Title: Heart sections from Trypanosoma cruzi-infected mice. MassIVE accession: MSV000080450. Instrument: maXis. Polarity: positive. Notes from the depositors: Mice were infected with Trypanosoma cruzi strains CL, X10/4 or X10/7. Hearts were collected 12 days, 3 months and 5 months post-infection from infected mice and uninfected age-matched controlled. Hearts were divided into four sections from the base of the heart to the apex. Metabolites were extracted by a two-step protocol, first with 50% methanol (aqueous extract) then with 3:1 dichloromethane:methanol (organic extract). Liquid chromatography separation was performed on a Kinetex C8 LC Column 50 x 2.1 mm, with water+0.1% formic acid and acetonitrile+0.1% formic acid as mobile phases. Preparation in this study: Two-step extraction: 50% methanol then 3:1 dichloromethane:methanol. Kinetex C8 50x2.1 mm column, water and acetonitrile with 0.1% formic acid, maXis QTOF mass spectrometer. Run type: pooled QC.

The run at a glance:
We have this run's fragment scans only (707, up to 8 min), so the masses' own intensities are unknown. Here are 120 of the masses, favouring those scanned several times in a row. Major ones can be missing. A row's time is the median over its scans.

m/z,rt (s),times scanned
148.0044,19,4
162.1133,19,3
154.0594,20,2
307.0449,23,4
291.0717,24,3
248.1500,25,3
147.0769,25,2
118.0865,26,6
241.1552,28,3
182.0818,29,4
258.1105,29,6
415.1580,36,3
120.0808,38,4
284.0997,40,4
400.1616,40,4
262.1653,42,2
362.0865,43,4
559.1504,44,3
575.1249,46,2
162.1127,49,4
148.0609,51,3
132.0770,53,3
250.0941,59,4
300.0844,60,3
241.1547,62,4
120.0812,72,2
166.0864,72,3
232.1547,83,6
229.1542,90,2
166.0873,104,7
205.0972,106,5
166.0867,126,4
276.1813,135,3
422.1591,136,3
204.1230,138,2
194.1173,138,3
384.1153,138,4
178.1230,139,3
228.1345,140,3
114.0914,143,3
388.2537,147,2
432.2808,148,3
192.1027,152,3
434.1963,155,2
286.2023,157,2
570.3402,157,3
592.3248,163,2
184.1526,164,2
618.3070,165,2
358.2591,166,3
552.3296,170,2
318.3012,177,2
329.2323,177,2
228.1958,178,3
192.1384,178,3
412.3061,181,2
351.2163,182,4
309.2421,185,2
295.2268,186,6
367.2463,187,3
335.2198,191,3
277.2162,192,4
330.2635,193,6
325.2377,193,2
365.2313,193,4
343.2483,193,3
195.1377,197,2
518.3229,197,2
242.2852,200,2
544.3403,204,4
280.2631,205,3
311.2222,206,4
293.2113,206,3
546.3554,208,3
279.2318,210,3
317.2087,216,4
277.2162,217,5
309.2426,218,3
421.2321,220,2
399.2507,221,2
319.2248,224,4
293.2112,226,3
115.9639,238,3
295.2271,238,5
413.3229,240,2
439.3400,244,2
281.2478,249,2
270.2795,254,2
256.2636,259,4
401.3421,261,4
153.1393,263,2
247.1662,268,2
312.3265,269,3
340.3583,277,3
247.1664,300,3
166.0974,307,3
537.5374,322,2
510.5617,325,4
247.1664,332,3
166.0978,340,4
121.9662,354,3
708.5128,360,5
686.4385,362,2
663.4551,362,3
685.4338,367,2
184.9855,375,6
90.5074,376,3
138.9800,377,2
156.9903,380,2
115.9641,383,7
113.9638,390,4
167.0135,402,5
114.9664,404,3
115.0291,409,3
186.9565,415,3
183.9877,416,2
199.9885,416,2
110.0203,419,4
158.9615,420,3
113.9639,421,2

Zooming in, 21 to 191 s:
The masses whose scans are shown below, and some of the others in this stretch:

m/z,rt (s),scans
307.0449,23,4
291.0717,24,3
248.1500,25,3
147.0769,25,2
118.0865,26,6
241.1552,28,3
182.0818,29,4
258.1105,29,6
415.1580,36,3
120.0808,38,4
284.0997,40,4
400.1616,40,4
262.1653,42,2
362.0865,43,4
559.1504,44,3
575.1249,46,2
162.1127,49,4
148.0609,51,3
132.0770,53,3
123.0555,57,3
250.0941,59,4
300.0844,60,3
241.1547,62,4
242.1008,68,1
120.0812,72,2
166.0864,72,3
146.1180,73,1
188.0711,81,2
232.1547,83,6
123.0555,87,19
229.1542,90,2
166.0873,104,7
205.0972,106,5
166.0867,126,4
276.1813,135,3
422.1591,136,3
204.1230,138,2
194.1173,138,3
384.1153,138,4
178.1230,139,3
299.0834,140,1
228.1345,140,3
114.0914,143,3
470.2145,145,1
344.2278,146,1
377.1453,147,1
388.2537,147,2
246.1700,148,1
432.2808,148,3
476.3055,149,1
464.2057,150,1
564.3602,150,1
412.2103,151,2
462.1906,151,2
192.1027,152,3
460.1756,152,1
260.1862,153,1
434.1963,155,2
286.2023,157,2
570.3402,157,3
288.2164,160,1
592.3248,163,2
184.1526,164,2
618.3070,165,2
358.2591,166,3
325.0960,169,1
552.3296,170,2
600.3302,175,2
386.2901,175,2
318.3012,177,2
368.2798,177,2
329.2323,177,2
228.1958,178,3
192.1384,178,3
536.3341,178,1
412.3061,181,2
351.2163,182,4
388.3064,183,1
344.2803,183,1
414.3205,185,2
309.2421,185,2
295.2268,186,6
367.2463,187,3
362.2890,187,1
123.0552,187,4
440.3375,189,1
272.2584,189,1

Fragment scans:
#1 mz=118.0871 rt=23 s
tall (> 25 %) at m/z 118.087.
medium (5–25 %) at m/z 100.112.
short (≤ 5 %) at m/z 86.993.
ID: Best ion formula, uncertain: C5H12NO2+. This scan alone may not settle the call.

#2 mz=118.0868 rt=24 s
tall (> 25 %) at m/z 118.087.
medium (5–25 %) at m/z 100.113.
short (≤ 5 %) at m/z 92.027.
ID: Best ion formula, uncertain: C5H12NO2+. This scan alone may not settle the call.

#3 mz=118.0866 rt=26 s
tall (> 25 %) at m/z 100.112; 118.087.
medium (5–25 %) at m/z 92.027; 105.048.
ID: Ion formula C5H12NO2+; adduct and structure open.

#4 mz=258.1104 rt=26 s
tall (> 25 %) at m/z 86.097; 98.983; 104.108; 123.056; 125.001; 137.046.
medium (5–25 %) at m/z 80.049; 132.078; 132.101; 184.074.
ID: Ion formula C8H21NO6P+; adduct and structure open.
Peaks: 184.074 C5H15NO4P+ (C3H6O2 lost); 137.046 C7H7NO2+•; 125.001 C2H6O4P+; 104.108 C5H14NO+; 98.983 H4O4P+; 86.097 C5H12N+; 80.049 C5H6N+

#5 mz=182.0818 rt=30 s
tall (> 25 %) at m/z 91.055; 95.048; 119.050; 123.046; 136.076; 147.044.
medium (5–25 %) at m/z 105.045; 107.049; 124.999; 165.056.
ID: Tyrosine, C9H11NO3, [M+H]+, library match (level 2). SMILES Oc1ccc(CC(N)C(=O)O)cc1.
Peaks: 147.044 C9H7O2+ (H2O + NH3 lost); 136.076 C8H10NO+ tyrosine immonium; 119.050 C8H7O+ (CH5NO2 lost); 107.049 C7H7O+ hydroxybenzyl; 91.055 C7H7+ benzyl/tropylium

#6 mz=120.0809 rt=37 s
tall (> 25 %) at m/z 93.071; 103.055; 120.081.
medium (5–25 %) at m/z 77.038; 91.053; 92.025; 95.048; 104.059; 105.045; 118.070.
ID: Ion formula C8H10N+; adduct and structure open.
Peaks: 120.081 precursor; 103.055 C8H7+ (NH3 lost); 93.071 C7H9+ (HCN lost); 91.053 C7H7+ (CH3N lost); 77.038 C6H5+ (C2H5N lost)

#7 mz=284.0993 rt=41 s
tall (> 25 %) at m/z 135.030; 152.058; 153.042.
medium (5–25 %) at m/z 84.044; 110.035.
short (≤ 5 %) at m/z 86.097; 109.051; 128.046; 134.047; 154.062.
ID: Likely formula C10H13N5O5 ([M+H]+, ion C10H14N5O5+). Class: Purine nucleosides.
Peaks: 153.042 C5H5N4O2+; 152.058 C5H6N5O+; 110.035 C4H4N3O+; 84.044 C4H6NO+
Ranked candidates for C10H13N5O5 [M+H]+: 42% Guanosine, Nc1nc2c(ncn2C2OC(CO)C(O)C2O)c(=O)[nH]1; 58% other

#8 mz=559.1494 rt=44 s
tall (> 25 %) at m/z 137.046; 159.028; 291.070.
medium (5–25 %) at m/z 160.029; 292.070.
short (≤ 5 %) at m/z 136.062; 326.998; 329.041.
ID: Ion formula C20H24N8NaO10+; adduct and structure open. Class: Purine nucleosides.
Peaks: 137.046 C5H5N4O+

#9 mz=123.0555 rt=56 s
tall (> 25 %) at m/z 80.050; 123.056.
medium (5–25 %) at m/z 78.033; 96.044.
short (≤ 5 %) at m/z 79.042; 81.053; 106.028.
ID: C6H6N2O, seen as [M+H]+; assigned to Nicotinamide, NC(=O)c1cccnc1. Class: Pyridines and derivatives.
Peaks: 123.056 precursor; 96.044 C5H6NO+ (HCN lost); 80.050 C5H6N+ (HNCO lost); 78.033 C5H4N+ (CH3NO lost)
Ranked candidates for C6H6N2O [M+H]+: 91% Nicotinamide, NC(=O)c1cccnc1; 9% other

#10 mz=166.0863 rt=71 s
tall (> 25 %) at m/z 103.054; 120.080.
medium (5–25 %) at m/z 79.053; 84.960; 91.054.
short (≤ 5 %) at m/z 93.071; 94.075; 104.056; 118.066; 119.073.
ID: [M+H]+ of Phenylalanine (C9H11NO2); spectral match. NC(Cc1ccccc1)C(=O)O. Compound class: Organic acids and derivatives / Carboxylic acids and derivatives.
Peaks: 120.080 C8H10N+ phenylalanine immonium; 118.066 C8H8N+ (CH4O2 lost); 103.054 C8H7+ (CH5NO2 lost); 93.071 C7H9+ (C2H3NO2 lost); 91.054 C7H7+ benzyl/tropylium; 79.053 C6H7+ (C3H5NO2 lost)

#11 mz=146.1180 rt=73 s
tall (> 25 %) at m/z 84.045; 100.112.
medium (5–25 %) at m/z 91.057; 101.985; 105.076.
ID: Ion formula C7H16NO2+; adduct and structure open. Class: Carboxylic acids and derivatives.
Peaks: 100.112 C6H14N+ (CH2O2 lost); 84.045 C4H6NO+

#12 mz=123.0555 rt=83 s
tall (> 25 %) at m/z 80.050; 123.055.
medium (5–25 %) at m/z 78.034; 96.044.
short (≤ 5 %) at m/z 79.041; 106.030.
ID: C6H6N2O, seen as [M+H]+; assigned to Nicotinamide, NC(=O)c1cccnc1. Class: Pyridines and derivatives.
Peaks: 123.055 precursor; 96.044 C5H6NO+ (HCN lost); 80.050 C5H6N+ (HNCO lost); 78.034 C5H4N+ (CH3NO lost)
Ranked candidates for C6H6N2O [M+H]+: 90% Nicotinamide, NC(=O)c1cccnc1; 10% other

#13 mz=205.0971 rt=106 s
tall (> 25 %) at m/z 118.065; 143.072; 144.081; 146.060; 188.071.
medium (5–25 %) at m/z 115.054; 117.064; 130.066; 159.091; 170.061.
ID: C11H12N2O2, [M+H]+: Tryptophan or an isomer (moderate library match). NC(Cc1c[nH]c2ccccc12)C(=O)O. Belongs to Organoheterocyclic compounds > Indoles and derivatives.
Peaks: 188.071 C11H10NO2+ (NH3 lost); 170.061 C11H8NO+ (H2O + NH3 lost); 159.091 C10H11N2+ (CH2O2 lost); 146.060 C9H8NO+ (C2H5NO lost); 144.081 C10H10N+ (CH3NO2 lost); 143.072 C10H9N+•; 130.066 C9H8N+ (C2H5NO2 lost); 118.065 C8H8N+ (C3H5NO2 lost); 115.054 C9H7+ (C2H6N2O2 lost)

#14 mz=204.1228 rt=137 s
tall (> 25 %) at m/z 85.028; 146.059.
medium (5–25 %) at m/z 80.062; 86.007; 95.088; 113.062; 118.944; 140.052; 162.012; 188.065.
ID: Ion formula C9H18NO4+; adduct and structure open.
Peaks: 85.028 C4H5O2+

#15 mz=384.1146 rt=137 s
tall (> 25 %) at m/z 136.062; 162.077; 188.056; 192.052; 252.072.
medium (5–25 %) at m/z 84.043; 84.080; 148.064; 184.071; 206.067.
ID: Level 3: C14H17N5O8 | [M+H]+ | S-N6-succinyladenosine or isomer | O=C(O)CC(Nc1ncnc2c1ncn2C1OC(CO)C(O)C1O)C(=O)O. Compound class: Purine nucleosides.
Peaks: 192.052 C7H6N5O2+; 148.064 C8H8N2O+•; 136.062 C5H6N5+

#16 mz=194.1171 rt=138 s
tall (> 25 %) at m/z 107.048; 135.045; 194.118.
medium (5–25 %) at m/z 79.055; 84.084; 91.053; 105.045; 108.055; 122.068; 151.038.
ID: Ion formula C11H16NO2+; adduct and structure open.
Peaks: 194.118 precursor; 135.045 C8H7O2+ (C3H9N lost); 79.055 C6H7+

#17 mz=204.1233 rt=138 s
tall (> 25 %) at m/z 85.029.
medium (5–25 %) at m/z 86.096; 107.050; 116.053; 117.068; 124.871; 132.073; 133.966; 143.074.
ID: Ion formula C9H18NO4+; adduct and structure open.
Peaks: 107.050 C7H7O+; 86.096 C5H12N+; 85.029 C4H5O2+

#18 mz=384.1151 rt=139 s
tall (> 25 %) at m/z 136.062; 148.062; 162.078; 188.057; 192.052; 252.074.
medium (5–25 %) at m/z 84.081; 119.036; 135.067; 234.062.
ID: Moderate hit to S-N6-succinyladenosine, OC(=O)CC(Nc1ncnc2c1ncn2C1OC(CO)C(O)C1O)C(=O)O; C14H17N5O8 as [M+H]+. The formula is firmer than the structure. Compound class: Nucleosides, nucleotides, and analogues / Purine nucleosides.
Peaks: 252.074 C9H10N5O4+; 192.052 C7H6N5O2+; 162.078 C7H8N5+; 135.067 C6H7N4+; 119.036 C5H3N4+

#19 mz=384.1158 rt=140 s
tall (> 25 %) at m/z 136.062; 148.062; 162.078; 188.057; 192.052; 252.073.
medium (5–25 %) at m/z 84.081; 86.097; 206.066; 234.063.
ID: [M+H]+ of C14H17N5O8. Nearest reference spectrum S-N6-succinyladenosine, C(O)C1OC(n2cnc3c(NC(CC(=O)O)C(=O)O)ncnc32)C(O)C1O; the fit is partial, so an isomer is as likely. Class: Purine nucleosides.
Peaks: 252.073 C9H10N5O4+; 234.063 C9H8N5O3+; 162.078 C7H8N5+; 148.062 C6H6N5+

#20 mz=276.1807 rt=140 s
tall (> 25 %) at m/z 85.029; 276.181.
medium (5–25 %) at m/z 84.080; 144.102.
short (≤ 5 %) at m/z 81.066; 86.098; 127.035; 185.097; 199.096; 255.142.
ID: Fragments are those of a acylcarnitine. Mass fits CAR 6:0;O, C13H25NO5, as [M+H]+.
Peaks: 276.181 precursor; 199.096 C10H15O4+; 144.102 C7H14NO2+; 85.029 C4H5O2+

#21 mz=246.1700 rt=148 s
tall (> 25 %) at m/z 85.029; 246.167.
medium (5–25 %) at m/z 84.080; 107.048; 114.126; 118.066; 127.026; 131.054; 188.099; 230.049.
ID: Ion formula C12H24NO4+; adduct and structure open.
Peaks: 118.066 C8H8N+; 85.029 C4H5O2+; 84.080 C5H10N+

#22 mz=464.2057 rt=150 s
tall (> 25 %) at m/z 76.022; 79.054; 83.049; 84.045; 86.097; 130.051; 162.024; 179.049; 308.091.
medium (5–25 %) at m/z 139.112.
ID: Likely formula C19H33N3O8S ([M+H]+, ion C19H34N3O8S+). Class: Carboxylic acids and derivatives.
Peaks: 308.091 C10H18N3O6S+; 162.024 C8H6N2S+•; 139.112 C9H15O+; 86.097 C5H12N+; 84.045 C4H6NO+; 83.049 C5H7O+; 79.054 C6H7+; 76.022 C2H6NS+

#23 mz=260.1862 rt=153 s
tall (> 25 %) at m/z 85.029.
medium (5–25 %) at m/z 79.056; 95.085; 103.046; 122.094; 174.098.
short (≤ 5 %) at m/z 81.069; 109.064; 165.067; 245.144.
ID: Ion formula C13H26NO4+; adduct and structure open. Class: Fatty Acyls.
Peaks: 109.064 C7H9O+; 95.085 C7H11+; 85.029 C4H5O2+; 81.069 C6H9+

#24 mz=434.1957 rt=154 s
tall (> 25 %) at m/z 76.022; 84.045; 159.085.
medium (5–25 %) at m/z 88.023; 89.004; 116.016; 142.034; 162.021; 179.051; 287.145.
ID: Likely formula C18H31N3O7S ([M+H]+, ion C18H32N3O7S+). Class: Carboxylic acids and derivatives.
Peaks: 287.145 C13H23N2O3S+; 179.051 C8H9N3S+•; 159.085 C8H15OS+; 142.034 C2H8NO6+; 116.016 C4H6NOS+; 88.023 C3H6NS+; 84.045 C4H6NO+; 76.022 C2H6NS+
Ranked candidates for C18H31N3O7S [M+H]+: 15% CCCCCC(=O)CCSCC(NC(=O)CCC(N)C(=O)O)C(=O)NCC(=O)O (in silico); 11% CCCCCC(CC=O)SCC(NC(=O)CCC(N)C(=O)O)C(=O)NCC(=O)O; 74% other

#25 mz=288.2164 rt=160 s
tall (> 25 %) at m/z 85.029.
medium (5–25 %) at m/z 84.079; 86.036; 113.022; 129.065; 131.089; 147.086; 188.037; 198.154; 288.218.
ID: Ion formula C15H30NO4+; adduct and structure open. Class: Fatty Acyls.
Peaks: 288.218 precursor; 85.029 C4H5O2+

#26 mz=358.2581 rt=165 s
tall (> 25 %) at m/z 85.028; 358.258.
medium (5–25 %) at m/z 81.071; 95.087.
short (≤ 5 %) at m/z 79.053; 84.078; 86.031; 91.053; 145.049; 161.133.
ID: Ion formula C19H36NO5+; adduct and structure open.
Peaks: 358.258 precursor; 145.049 C6H9O4+; 95.087 C7H11+; 85.028 C4H5O2+; 81.071 C6H9+

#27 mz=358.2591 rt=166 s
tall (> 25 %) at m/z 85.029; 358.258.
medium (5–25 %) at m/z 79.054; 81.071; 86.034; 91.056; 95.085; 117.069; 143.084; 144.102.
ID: Fragments are those of a acylcarnitine. Mass fits CAR 12:1;O, C19H35NO5, as [M+H]+.
Peaks: 358.258 precursor; 144.102 C7H14NO2+; 95.085 C7H11+; 85.029 C4H5O2+; 81.071 C6H9+; 79.054 C6H7+

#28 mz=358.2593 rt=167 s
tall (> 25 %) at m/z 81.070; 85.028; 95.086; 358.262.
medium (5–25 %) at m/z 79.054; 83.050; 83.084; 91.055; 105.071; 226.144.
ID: Lipid: CAR 12:1;O (C19H35NO5, [M+H]+).
Peaks: 358.262 precursor; 226.144 C12H20NO3+; 105.071 C8H9+; 95.086 C7H11+; 91.055 C7H7+; 85.028 C4H5O2+; 83.050 C5H7O+; 81.070 C6H9+; 79.054 C6H7+

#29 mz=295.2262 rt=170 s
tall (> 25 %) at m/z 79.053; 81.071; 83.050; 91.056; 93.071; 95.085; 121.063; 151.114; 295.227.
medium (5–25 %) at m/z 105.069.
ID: Ion formula C18H31O3+; adduct and structure open.
Peaks: 295.227 precursor; 105.069 C8H9+; 95.085 C7H11+; 93.071 C7H9+; 83.050 C5H7O+; 81.071 C6H9+

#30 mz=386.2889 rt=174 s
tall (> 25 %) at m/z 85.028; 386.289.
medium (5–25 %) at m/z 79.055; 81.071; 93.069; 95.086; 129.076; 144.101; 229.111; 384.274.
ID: Level 3: CAR 14:1;O | C21H39NO5 | [M+H]+.
Peaks: 386.289 precursor; 144.101 C7H14NO2+; 95.086 C7H11+; 93.069 C7H9+; 85.028 C4H5O2+; 81.071 C6H9+; 79.055 C6H7+

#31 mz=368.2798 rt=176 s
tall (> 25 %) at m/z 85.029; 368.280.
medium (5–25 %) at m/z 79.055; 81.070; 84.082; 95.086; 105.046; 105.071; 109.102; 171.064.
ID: Appears at about the same time as scan 30, and together they fit one molecule, C21H39NO5, as [M+H]+ there and [M+H-H2O]+ here. That would make the ion C21H38NO4+.
Peaks: 368.280 precursor; 171.064 C8H11O4+; 109.102 C8H13+; 105.071 C8H9+; 95.086 C7H11+; 85.029 C4H5O2+; 81.070 C6H9+; 79.055 C6H7+

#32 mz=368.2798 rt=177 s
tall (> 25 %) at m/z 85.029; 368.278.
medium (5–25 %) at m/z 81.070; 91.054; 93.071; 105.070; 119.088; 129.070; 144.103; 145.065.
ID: Comes out with scan 30, and together they fit one molecule, C21H39NO5, as [M+H]+ there and [M+H-H2O]+ here. So this ion is probably C21H38NO4+.
Peaks: 368.278 precursor; 145.065 C10H9O+; 144.103 C7H14NO2+; 129.070 C10H9+; 105.070 C8H9+; 93.071 C7H9+; 91.054 C7H7+; 85.029 C4H5O2+; 81.070 C6H9+

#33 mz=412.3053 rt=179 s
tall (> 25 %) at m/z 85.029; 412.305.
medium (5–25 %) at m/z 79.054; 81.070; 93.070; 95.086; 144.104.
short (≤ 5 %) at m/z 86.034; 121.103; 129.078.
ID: Ion formula C23H42NO5+; adduct and structure open. Class: Fatty Acyls.
Peaks: 412.305 precursor; 95.086 C7H11+; 93.070 C7H9+; 85.029 C4H5O2+; 81.070 C6H9+; 79.054 C6H7+

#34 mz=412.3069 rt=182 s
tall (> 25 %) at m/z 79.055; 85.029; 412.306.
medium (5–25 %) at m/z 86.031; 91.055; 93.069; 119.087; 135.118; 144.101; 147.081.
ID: acylcarnitine; CAR 16:2;O; C23H41NO5; [M+H]+.
Peaks: 412.306 precursor; 147.081 C10H11O+; 135.118 C10H15+; 119.087 C9H11+; 93.069 C7H9+; 91.055 C7H7+; 85.029 C4H5O2+; 79.055 C6H7+

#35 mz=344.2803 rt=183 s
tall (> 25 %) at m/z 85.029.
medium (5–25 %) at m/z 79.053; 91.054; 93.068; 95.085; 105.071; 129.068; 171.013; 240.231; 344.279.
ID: Ion formula C19H38NO4+; adduct and structure open. Class: Fatty Acyls.
Peaks: 344.279 precursor; 95.085 C7H11+; 91.054 C7H7+; 85.029 C4H5O2+

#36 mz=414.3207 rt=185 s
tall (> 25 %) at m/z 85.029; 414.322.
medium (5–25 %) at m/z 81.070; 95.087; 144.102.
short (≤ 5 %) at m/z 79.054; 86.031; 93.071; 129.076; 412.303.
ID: Fragments are those of a acylcarnitine. Mass fits CAR 16:1;O, C23H43NO5, as [M+H]+.
Peaks: 414.322 precursor; 144.102 C7H14NO2+; 85.029 C4H5O2+; 81.070 C6H9+

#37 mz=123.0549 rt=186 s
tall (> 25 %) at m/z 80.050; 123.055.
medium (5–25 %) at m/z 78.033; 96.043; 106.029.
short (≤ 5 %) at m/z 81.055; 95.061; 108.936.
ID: Ion formula C6H7N2O+; adduct and structure open. Class: Pyridines and derivatives.
Peaks: 123.055 precursor; 106.029 C6H4NO+ (NH3 lost); 80.050 C5H6N+ (HNCO lost); 78.033 C5H4N+ (CH3NO lost)

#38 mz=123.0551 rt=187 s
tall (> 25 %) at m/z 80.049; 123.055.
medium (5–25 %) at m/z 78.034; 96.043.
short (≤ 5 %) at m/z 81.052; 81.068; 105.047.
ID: [M+H]+ of Nicotinamide (C6H6N2O); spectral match. NC(=O)c1cccnc1 The spectrum does not separate it from Isonicotinamide (NC(=O)c1ccncc1).
Peaks: 123.055 precursor; 80.049 C5H6N+ (HNCO lost); 78.034 C5H4N+ (CH3NO lost)

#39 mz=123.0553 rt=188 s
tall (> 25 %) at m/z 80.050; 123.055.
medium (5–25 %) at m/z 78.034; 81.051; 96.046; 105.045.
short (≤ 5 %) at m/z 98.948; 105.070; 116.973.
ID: C6H6N2O, seen as [M+H]+; assigned to Nicotinamide, NC(=O)c1cccnc1. Class: Pyridines and derivatives.
Peaks: 123.055 precursor; 105.045 C6H5N2+ (H2O lost); 96.046 C5H6NO+ (HCN lost); 80.050 C5H6N+ (HNCO lost); 78.034 C5H4N+ (CH3NO lost)
Ranked candidates for C6H6N2O [M+H]+: 90% Nicotinamide, NC(=O)c1cccnc1; 10% other

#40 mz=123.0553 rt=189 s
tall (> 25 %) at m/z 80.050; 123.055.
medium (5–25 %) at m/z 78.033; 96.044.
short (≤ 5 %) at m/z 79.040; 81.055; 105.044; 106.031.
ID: C6H6N2O, seen as [M+H]+; assigned to Nicotinamide, NC(=O)c1cccnc1. Class: Pyridines and derivatives.
Peaks: 123.055 precursor; 96.044 C5H6NO+ (HCN lost); 80.050 C5H6N+ (HNCO lost); 78.033 C5H4N+ (CH3NO lost)
Ranked candidates for C6H6N2O [M+H]+: 90% Nicotinamide, NC(=O)c1cccnc1; 10% other

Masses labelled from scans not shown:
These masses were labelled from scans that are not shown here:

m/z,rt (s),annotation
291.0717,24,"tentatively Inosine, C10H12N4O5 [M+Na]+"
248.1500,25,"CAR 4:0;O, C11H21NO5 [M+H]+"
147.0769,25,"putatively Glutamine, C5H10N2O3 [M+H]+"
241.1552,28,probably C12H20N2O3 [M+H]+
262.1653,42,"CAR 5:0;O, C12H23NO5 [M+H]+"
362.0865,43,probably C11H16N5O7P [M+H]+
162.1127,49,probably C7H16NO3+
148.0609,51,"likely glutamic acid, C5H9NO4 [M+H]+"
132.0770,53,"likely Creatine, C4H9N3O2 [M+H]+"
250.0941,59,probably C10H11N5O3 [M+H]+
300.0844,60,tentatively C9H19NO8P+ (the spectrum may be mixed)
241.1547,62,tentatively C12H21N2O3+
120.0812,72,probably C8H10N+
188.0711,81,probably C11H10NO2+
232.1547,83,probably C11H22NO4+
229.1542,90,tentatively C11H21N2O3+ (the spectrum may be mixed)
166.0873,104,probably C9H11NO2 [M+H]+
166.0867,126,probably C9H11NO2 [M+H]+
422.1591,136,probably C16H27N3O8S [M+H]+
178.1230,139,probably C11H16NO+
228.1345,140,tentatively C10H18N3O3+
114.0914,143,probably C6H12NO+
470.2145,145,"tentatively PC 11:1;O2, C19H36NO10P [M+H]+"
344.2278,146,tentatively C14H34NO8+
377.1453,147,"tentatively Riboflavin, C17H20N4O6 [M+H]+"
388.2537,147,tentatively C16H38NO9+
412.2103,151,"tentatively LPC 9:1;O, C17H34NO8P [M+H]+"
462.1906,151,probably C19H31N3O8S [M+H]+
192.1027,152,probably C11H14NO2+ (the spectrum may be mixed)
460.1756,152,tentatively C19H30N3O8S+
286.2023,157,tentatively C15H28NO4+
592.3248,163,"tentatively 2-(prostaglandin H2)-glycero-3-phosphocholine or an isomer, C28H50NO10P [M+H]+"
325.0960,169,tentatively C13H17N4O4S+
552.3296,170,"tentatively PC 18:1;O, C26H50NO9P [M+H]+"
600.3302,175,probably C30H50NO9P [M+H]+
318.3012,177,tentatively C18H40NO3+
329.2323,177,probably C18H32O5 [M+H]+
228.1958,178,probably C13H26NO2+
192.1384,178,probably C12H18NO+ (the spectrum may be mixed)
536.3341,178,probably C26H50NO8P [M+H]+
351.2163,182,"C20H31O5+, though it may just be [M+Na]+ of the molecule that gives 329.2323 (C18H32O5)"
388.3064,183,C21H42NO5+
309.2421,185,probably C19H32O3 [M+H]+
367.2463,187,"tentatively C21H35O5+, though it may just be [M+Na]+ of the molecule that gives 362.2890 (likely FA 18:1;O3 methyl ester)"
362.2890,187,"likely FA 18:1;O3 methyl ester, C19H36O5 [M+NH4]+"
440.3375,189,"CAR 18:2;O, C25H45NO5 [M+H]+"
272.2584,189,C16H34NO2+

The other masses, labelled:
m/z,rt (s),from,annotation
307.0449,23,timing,probably [M+K]+ of the molecule that gives 291.0717 (tentatively Inosine)
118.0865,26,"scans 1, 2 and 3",tentatively C5H12NO2+
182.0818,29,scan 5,"putatively Tyrosine, C9H11NO3 [M+H]+"
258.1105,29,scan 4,C8H21NO6P+
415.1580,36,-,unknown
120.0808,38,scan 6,C8H10N+
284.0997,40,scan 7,probably C10H13N5O5 [M+H]+
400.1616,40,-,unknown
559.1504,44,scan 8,C20H24N8NaO10+
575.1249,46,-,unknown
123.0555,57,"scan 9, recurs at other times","Nicotinamide, C6H6N2O [M+H]+ (perhaps background, or a peak's tail)"
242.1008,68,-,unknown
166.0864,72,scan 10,"putatively Phenylalanine, C9H11NO2 [M+H]+"
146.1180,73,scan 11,C7H16NO2+
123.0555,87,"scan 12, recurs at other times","Nicotinamide, C6H6N2O [M+H]+ (perhaps background, or a peak's tail)"
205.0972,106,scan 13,"tentatively Tryptophan or an isomer, C11H12N2O2 [M+H]+"
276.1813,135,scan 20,"CAR 6:0;O, C13H25NO5 [M+H]+"
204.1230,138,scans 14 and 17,C9H18NO4+
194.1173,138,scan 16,C11H16NO2+
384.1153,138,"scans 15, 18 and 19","tentatively S-N6-succinyladenosine or an isomer, C14H17N5O8 [M+H]+"
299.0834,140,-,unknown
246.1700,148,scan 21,C12H24NO4+
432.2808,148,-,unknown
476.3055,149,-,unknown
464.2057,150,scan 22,probably C19H33N3O8S [M+H]+
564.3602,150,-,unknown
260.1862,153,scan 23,C13H26NO4+
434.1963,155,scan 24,probably C18H31N3O7S [M+H]+
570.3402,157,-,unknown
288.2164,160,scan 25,C15H30NO4+
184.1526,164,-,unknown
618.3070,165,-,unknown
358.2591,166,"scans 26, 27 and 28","CAR 12:1;O, C19H35NO5 [M+H]+"
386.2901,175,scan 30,"CAR 14:1;O, C21H39NO5 [M+H]+"
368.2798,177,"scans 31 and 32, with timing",probably [M+H-H2O]+ of the molecule that gives 386.2901 (CAR 14:1;O)
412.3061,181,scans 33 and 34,"CAR 16:2;O, C23H41NO5 [M+H]+"
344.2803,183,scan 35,C19H38NO4+
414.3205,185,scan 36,"CAR 16:1;O, C23H43NO5 [M+H]+"
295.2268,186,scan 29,C18H31O3+
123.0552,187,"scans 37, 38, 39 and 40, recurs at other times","putatively Nicotinamide or an isomer, C6H6N2O [M+H]+ (perhaps background, or a peak's tail)"

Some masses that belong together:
- At 24 s, 2 masses probably come from one molecule, tentatively Inosine (C10H12N4O5): 291.0717 [M+Na]+ and 307.0449 [M+K]+.
- At 175 s, 2 masses probably come from one molecule, CAR 14:1;O (C21H39NO5): 386.2901 [M+H]+ and 368.2798 [M+H-H2O]+.